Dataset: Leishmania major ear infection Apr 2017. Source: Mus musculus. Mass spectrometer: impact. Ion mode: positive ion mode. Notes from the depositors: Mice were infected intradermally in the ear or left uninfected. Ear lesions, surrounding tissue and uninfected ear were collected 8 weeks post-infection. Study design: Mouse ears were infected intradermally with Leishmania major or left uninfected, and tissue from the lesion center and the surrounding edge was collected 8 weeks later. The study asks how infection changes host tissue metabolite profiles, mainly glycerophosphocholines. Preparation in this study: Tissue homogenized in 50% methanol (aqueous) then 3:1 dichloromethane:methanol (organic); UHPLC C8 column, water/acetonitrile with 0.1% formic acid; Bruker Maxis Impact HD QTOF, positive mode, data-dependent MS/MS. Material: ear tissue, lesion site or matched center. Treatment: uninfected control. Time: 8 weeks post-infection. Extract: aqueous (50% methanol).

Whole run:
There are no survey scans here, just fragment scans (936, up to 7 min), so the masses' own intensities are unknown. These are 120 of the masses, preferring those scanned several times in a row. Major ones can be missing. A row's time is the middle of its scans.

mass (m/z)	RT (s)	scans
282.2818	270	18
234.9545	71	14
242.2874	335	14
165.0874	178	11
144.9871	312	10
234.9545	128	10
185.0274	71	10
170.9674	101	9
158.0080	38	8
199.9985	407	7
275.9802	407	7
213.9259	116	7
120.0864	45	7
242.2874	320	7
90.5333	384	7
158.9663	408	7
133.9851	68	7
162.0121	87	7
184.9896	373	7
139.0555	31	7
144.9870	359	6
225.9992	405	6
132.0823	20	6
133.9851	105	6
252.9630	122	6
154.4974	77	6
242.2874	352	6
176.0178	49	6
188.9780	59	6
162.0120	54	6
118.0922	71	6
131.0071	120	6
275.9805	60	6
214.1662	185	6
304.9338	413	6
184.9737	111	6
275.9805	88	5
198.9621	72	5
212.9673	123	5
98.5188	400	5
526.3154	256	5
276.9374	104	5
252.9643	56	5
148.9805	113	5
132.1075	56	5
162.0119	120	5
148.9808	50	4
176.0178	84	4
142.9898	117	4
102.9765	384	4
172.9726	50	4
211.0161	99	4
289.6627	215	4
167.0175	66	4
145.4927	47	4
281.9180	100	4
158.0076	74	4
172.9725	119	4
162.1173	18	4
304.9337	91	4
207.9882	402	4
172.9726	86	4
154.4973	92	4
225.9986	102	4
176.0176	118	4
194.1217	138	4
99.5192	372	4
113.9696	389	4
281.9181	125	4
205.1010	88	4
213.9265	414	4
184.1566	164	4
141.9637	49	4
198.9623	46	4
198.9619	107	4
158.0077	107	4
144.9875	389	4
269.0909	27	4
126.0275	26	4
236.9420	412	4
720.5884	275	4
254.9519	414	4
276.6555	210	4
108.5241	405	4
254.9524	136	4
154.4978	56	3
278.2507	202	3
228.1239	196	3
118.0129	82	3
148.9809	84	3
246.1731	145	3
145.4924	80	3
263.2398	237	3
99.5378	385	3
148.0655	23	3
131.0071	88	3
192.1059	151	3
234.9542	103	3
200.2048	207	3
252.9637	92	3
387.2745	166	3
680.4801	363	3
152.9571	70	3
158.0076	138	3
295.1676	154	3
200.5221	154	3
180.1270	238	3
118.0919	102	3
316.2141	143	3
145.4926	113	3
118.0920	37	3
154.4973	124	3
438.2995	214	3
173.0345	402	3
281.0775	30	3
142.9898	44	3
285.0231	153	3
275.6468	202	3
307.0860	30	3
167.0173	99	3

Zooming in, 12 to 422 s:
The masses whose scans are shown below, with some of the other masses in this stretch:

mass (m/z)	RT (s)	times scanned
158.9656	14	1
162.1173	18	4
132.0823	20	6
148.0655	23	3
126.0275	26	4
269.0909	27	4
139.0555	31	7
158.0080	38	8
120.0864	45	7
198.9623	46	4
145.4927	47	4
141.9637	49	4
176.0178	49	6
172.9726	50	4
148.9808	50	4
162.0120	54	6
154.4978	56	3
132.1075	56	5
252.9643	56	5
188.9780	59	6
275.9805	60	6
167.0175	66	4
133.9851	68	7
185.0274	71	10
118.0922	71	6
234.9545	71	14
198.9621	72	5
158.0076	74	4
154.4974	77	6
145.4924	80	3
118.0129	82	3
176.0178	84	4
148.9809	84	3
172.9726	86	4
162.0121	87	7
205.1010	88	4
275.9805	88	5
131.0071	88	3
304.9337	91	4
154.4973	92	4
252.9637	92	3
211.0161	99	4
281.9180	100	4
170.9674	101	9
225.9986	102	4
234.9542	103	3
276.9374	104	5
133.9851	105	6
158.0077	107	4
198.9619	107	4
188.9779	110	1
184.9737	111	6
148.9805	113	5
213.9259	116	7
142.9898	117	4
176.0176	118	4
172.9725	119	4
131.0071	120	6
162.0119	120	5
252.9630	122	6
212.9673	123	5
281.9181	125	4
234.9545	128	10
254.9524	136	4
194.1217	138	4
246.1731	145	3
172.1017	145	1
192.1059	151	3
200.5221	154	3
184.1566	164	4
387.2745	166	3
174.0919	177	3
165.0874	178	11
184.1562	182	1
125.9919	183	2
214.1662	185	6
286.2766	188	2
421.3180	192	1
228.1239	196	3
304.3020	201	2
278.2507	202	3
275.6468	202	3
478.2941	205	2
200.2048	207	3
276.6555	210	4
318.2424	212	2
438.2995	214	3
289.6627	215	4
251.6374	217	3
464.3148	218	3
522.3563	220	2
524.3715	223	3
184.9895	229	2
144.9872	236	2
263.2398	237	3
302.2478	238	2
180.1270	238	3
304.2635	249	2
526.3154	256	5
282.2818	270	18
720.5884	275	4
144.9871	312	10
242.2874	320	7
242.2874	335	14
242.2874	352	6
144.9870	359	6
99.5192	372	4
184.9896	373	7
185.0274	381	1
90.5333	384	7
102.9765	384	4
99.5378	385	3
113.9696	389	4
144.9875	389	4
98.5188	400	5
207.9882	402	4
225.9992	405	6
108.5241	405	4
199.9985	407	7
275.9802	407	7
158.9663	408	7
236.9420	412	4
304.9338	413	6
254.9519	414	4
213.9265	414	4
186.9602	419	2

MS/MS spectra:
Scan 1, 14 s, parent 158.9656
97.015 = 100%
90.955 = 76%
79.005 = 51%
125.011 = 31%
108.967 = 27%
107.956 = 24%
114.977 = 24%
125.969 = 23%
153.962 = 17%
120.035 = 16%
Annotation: Likely salt cluster ion. A better scan would help confirm this.

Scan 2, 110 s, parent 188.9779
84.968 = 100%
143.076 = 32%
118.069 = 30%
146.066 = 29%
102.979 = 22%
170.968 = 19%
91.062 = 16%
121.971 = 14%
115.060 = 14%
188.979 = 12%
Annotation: Precursor loses H2O to 170.968, C3H2O3 to 102.979.

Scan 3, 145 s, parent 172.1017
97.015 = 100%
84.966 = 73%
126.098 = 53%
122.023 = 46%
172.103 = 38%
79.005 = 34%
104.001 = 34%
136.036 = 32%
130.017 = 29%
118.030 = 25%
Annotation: Unknown.

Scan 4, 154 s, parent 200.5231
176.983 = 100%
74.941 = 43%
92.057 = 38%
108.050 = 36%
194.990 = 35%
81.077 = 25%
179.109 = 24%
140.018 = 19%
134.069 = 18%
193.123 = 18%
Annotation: No annotation.

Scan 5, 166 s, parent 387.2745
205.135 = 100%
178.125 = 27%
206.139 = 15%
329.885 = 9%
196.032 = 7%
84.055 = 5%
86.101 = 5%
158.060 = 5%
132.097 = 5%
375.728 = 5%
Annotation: The ion is C20H36N4NaO2+. A better scan would help confirm this.
Peak formulas, by exact mass: 178.125 C11H16NO+; 205.135 C12H17N2O+

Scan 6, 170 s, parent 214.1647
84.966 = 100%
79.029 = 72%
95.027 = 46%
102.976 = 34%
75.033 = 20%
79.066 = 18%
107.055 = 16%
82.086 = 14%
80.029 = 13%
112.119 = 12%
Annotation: Not annotated.

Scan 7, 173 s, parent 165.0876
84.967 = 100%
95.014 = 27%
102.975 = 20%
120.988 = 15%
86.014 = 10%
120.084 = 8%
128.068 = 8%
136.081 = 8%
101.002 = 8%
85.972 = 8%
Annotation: No confident match or formula.

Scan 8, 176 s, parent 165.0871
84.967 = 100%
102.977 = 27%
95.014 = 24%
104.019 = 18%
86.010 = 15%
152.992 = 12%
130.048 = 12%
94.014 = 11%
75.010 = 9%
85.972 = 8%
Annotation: Not annotated.

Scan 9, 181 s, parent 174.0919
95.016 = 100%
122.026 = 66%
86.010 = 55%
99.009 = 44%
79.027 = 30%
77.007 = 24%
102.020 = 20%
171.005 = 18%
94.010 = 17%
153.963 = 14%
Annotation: Unassigned.

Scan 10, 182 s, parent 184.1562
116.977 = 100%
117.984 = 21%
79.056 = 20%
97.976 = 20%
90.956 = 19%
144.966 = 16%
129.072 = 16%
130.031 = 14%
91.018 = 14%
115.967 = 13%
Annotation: Not annotated.

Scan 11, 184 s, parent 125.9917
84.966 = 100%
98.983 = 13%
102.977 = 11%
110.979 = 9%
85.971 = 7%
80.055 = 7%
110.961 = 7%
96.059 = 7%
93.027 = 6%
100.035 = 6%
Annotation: Likely inorganic or metal-containing ion.

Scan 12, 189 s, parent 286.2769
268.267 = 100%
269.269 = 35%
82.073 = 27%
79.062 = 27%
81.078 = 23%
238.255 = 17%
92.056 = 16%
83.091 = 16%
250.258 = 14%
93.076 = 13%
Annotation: Precursor loses H2O to 268.267, 2 H2O to 250.258.

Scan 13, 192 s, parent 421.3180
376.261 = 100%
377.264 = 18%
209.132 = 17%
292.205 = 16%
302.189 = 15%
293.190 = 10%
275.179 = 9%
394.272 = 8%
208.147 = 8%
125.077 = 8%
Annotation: Precursor loses C2H7N to 376.261. Formula candidates: C23H41N4O3+, score 0.13.

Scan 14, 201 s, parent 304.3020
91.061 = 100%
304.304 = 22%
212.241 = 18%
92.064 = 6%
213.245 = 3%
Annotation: Ion formula probably C21H38N+. A better scan would help confirm this. Much of the strong signal is not assigned to this ion.

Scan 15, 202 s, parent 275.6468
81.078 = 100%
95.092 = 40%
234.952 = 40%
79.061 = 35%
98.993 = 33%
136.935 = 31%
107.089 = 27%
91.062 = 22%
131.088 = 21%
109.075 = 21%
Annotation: No annotation.

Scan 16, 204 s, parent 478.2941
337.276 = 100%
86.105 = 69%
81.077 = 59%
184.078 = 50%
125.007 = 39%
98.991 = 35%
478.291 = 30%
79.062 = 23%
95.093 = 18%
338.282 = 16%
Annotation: The ion is C23H45NO7P+.

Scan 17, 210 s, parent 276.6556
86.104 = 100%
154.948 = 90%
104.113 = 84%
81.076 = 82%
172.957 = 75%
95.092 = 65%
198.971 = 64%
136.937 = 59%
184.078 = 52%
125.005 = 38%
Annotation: Likely inorganic or metal-containing ion. A better scan would help confirm this.

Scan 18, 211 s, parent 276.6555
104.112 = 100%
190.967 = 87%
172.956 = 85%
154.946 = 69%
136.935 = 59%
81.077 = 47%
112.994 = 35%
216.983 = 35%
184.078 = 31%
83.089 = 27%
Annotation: Likely inorganic or metal-containing ion. A better scan would help confirm this.

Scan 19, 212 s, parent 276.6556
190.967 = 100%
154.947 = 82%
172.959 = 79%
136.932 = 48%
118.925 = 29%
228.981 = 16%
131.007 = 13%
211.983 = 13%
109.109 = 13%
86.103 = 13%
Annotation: Likely inorganic or metal-containing ion.

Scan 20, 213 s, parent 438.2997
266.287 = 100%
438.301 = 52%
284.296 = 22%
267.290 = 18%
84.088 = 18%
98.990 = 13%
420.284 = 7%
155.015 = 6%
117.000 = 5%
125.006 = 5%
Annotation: Tentatively the lipid LPE O-16:1 (C21H44NO6P, [M+H]+). A better scan would help confirm this.
Peak formulas, by exact mass: 266.287 C18H36N+; 284.296 C18H38NO+; 438.301 C21H45NO6P+ (precursor)

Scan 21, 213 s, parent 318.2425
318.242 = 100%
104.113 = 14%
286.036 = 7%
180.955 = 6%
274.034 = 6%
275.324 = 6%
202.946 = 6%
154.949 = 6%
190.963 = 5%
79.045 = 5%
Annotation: Ion formula probably C20H32NO2+.

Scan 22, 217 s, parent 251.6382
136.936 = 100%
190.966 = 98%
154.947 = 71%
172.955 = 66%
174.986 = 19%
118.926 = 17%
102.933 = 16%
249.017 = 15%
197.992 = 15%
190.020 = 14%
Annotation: Likely inorganic or metal-containing ion.

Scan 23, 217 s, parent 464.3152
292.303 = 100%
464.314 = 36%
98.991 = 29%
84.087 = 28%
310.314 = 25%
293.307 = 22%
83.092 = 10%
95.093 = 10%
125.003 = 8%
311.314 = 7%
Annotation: Likely the lipid LPE O-18:2 (C23H46NO6P, [M+H]+).
Peak formulas, by exact mass: 292.303 C20H38N+; 310.314 C20H40NO+; 464.314 C23H47NO6P+ (precursor)

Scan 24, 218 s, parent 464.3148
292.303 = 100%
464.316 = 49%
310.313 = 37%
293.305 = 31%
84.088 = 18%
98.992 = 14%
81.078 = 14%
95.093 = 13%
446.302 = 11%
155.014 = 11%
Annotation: Likely the lipid LPE O-18:2 (C23H46NO6P, [M+H]+).
Peak formulas, by exact mass: 292.303 C20H38N+; 310.313 C20H40NO+; 446.302 C23H45NO5P+ (H2O lost); 464.316 C23H47NO6P+ (precursor)

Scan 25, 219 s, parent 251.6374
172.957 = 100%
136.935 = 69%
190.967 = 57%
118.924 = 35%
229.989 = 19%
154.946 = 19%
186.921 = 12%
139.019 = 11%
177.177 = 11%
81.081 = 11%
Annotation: Likely inorganic or metal-containing ion. A better scan would help confirm this.

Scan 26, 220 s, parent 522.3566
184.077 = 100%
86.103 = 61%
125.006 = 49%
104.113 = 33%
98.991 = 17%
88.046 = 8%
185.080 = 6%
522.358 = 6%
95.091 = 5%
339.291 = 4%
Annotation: The ion is C26H53NO7P+. Much of the strong signal is not assigned to this ion.

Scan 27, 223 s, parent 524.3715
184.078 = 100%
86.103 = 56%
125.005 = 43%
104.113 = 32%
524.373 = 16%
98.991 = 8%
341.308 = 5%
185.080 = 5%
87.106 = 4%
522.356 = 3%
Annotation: The ion is C26H55NO7P+. A better scan would help confirm this. Much of the strong signal is not assigned to this ion.

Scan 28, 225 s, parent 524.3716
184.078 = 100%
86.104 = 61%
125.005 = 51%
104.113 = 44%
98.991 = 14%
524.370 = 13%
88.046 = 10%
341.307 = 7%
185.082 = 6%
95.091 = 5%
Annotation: The ion is C26H55NO7P+. A better scan would help confirm this. Much of the strong signal is not assigned to this ion.

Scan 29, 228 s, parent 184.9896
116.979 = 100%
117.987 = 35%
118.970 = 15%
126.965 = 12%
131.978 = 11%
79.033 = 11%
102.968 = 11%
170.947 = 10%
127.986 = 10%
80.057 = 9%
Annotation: Likely inorganic or metal-containing ion. A better scan would help confirm this.

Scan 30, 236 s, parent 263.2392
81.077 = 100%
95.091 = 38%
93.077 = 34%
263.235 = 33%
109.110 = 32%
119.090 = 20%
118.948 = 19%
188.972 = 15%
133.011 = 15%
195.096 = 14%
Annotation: The ion is C18H31O+. A better scan would help confirm this. Much of the strong signal is not assigned to this ion.

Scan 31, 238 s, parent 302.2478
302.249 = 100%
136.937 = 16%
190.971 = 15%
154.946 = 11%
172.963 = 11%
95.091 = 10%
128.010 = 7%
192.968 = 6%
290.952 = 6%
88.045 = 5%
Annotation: Ion formula probably C20H32NO+.

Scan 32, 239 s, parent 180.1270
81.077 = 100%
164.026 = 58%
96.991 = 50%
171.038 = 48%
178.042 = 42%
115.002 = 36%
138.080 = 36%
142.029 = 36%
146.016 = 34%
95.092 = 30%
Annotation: Precursor loses C3H6 to 138.080.

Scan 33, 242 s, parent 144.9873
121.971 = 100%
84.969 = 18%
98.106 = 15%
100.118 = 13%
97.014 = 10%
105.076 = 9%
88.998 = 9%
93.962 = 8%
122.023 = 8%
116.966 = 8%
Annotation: Likely inorganic or metal-containing ion. A better scan would help confirm this.

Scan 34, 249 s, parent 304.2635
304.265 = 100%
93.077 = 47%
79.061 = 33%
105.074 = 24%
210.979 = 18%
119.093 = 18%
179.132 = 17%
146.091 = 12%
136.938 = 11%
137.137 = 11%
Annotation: Ion formula probably C20H34NO+. A better scan would help confirm this. Much of the strong signal is not assigned to this ion.

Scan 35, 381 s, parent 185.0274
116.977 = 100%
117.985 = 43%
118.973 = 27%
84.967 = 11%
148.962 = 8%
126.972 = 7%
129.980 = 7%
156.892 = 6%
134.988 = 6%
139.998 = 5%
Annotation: Likely inorganic or metal-containing ion.

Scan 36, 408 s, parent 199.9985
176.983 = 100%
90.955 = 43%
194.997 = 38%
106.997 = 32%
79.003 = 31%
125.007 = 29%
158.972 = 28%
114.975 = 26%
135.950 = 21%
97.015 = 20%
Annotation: Likely inorganic or metal-containing ion.

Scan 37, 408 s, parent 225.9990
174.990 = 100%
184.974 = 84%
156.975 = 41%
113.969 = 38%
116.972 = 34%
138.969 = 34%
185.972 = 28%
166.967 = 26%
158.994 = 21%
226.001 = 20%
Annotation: Ion formula probably C9H8NO2S2+. Much of the strong signal is not assigned to this ion.

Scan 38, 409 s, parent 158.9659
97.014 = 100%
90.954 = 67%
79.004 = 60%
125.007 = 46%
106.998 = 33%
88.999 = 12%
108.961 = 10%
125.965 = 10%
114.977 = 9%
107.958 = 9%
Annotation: Likely salt cluster ion.

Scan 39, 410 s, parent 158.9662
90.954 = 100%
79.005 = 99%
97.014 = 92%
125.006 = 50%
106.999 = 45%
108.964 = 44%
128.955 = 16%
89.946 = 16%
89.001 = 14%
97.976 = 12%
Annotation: Likely salt cluster ion.

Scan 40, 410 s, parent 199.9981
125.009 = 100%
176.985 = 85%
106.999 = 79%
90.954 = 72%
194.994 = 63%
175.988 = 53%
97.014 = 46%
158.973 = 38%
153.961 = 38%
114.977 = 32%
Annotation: Likely inorganic or metal-containing ion.

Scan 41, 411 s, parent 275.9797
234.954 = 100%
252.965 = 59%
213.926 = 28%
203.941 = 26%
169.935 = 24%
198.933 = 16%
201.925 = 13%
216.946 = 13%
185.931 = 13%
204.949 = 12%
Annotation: Likely inorganic or metal-containing ion. A better scan would help confirm this.

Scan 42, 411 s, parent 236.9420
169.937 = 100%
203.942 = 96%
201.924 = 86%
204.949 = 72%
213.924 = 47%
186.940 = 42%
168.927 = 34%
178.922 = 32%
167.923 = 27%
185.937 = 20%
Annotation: Likely inorganic or metal-containing ion.

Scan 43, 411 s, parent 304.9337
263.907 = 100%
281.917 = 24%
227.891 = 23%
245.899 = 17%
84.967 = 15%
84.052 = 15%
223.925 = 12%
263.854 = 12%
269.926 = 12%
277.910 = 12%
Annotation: Likely inorganic or metal-containing ion. A better scan would help confirm this.

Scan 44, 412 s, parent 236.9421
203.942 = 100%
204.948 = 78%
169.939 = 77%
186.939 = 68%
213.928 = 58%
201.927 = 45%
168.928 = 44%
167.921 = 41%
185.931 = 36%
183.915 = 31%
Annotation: Likely inorganic or metal-containing ion.

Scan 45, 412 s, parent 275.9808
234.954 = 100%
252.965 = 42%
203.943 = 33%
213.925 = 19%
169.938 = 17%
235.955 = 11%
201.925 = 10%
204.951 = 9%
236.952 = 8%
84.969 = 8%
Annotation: Likely inorganic or metal-containing ion.

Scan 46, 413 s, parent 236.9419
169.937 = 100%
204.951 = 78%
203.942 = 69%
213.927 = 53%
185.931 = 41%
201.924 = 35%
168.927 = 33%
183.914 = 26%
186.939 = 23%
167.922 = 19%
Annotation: Likely inorganic or metal-containing ion.

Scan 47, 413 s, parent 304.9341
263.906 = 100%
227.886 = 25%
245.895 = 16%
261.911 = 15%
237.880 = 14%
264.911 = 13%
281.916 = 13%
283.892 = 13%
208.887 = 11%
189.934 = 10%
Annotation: Likely inorganic or metal-containing ion. A better scan would help confirm this.

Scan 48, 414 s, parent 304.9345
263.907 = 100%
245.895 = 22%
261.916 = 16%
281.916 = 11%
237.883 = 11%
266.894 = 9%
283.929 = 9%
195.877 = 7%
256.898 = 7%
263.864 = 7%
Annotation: Likely inorganic or metal-containing ion. A better scan would help confirm this.

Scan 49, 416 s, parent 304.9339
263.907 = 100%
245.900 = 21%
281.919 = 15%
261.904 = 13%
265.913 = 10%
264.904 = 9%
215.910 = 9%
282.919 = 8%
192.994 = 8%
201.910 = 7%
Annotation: Likely inorganic or metal-containing ion. A better scan would help confirm this.

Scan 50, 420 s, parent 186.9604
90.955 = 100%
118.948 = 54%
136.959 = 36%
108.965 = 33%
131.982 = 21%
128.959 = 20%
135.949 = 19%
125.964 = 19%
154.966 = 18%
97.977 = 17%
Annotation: Likely inorganic or metal-containing ion.

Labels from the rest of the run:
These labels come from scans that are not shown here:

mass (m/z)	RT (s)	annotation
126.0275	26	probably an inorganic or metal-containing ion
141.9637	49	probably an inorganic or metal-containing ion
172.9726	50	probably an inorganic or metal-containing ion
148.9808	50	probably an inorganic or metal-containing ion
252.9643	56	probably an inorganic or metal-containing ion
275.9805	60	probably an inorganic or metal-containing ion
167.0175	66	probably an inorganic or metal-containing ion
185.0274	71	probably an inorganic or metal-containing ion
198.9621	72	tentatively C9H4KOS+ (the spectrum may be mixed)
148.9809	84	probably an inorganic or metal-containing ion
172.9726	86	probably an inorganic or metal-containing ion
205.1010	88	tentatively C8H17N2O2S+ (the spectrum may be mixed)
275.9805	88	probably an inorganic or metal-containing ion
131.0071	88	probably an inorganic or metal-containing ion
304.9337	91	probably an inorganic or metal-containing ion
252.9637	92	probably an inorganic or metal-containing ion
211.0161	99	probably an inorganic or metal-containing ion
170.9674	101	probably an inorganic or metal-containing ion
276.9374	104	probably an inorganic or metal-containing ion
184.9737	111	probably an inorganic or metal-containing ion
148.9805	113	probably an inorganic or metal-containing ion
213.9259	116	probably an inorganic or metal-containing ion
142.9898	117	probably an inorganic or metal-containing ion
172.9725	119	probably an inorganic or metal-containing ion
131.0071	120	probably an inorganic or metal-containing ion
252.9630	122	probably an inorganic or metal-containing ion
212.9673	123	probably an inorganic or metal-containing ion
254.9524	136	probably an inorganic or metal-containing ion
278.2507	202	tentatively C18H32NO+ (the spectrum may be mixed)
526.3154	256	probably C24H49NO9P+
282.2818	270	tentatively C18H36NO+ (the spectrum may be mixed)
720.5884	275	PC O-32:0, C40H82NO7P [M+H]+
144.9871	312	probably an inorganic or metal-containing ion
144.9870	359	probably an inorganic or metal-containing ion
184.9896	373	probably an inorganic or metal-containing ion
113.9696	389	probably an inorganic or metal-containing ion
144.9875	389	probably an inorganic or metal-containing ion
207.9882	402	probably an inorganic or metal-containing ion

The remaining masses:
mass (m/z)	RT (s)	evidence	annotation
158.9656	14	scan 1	probably a salt cluster ion
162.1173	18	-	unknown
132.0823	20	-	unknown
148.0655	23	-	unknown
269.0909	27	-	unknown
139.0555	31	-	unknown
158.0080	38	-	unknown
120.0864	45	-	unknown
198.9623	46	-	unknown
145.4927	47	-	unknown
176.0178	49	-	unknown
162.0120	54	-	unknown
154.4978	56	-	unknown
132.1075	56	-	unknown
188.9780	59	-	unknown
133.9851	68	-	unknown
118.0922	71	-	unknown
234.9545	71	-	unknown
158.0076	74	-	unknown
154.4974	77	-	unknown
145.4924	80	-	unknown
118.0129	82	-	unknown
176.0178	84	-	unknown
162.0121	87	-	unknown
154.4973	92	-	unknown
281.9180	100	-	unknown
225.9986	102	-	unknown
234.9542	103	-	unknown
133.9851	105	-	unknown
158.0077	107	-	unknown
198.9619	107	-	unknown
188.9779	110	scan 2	unknown
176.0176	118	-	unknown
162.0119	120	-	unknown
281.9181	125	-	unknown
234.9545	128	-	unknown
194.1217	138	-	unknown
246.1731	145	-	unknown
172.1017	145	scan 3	unknown
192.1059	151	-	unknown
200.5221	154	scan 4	unknown
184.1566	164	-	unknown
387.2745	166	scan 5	probably C20H36N4NaO2+
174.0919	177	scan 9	unknown
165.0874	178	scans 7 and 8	unknown
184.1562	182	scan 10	unknown
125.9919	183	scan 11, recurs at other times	probably an inorganic or metal-containing ion (perhaps background, or a peak's tail)
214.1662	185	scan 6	unknown
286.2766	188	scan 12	unknown
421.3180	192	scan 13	unknown
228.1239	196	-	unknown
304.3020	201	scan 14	tentatively C21H38N+ (the spectrum may be mixed)
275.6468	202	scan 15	unknown
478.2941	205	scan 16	probably C23H45NO7P+
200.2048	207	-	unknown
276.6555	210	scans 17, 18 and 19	probably an inorganic or metal-containing ion
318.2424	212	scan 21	tentatively C20H32NO2+
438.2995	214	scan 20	tentatively LPE O-16:1, C21H44NO6P [M+H]+
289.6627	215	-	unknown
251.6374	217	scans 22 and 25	probably an inorganic or metal-containing ion
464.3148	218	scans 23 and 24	likely LPE O-18:2, C23H46NO6P [M+H]+
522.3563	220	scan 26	probably C26H53NO7P+ (the spectrum may be mixed)
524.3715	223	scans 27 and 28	probably C26H55NO7P+ (the spectrum may be mixed)
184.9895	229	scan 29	probably an inorganic or metal-containing ion
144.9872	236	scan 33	probably an inorganic or metal-containing ion
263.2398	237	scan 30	probably C18H31O+ (the spectrum may be mixed)
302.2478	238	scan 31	tentatively C20H32NO+
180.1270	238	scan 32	unknown
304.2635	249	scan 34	tentatively C20H34NO+ (the spectrum may be mixed)
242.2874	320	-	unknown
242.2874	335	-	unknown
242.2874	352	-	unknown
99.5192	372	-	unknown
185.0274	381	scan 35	probably an inorganic or metal-containing ion
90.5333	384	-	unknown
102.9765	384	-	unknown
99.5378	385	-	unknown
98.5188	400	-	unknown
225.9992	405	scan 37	tentatively C9H8NO2S2+ (the spectrum may be mixed)
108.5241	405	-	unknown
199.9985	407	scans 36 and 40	probably an inorganic or metal-containing ion
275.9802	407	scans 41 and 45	probably an inorganic or metal-containing ion
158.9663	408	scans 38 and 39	probably a salt cluster ion
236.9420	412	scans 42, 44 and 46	probably an inorganic or metal-containing ion
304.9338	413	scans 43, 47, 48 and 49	probably an inorganic or metal-containing ion
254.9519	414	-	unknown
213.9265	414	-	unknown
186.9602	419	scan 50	probably an inorganic or metal-containing ion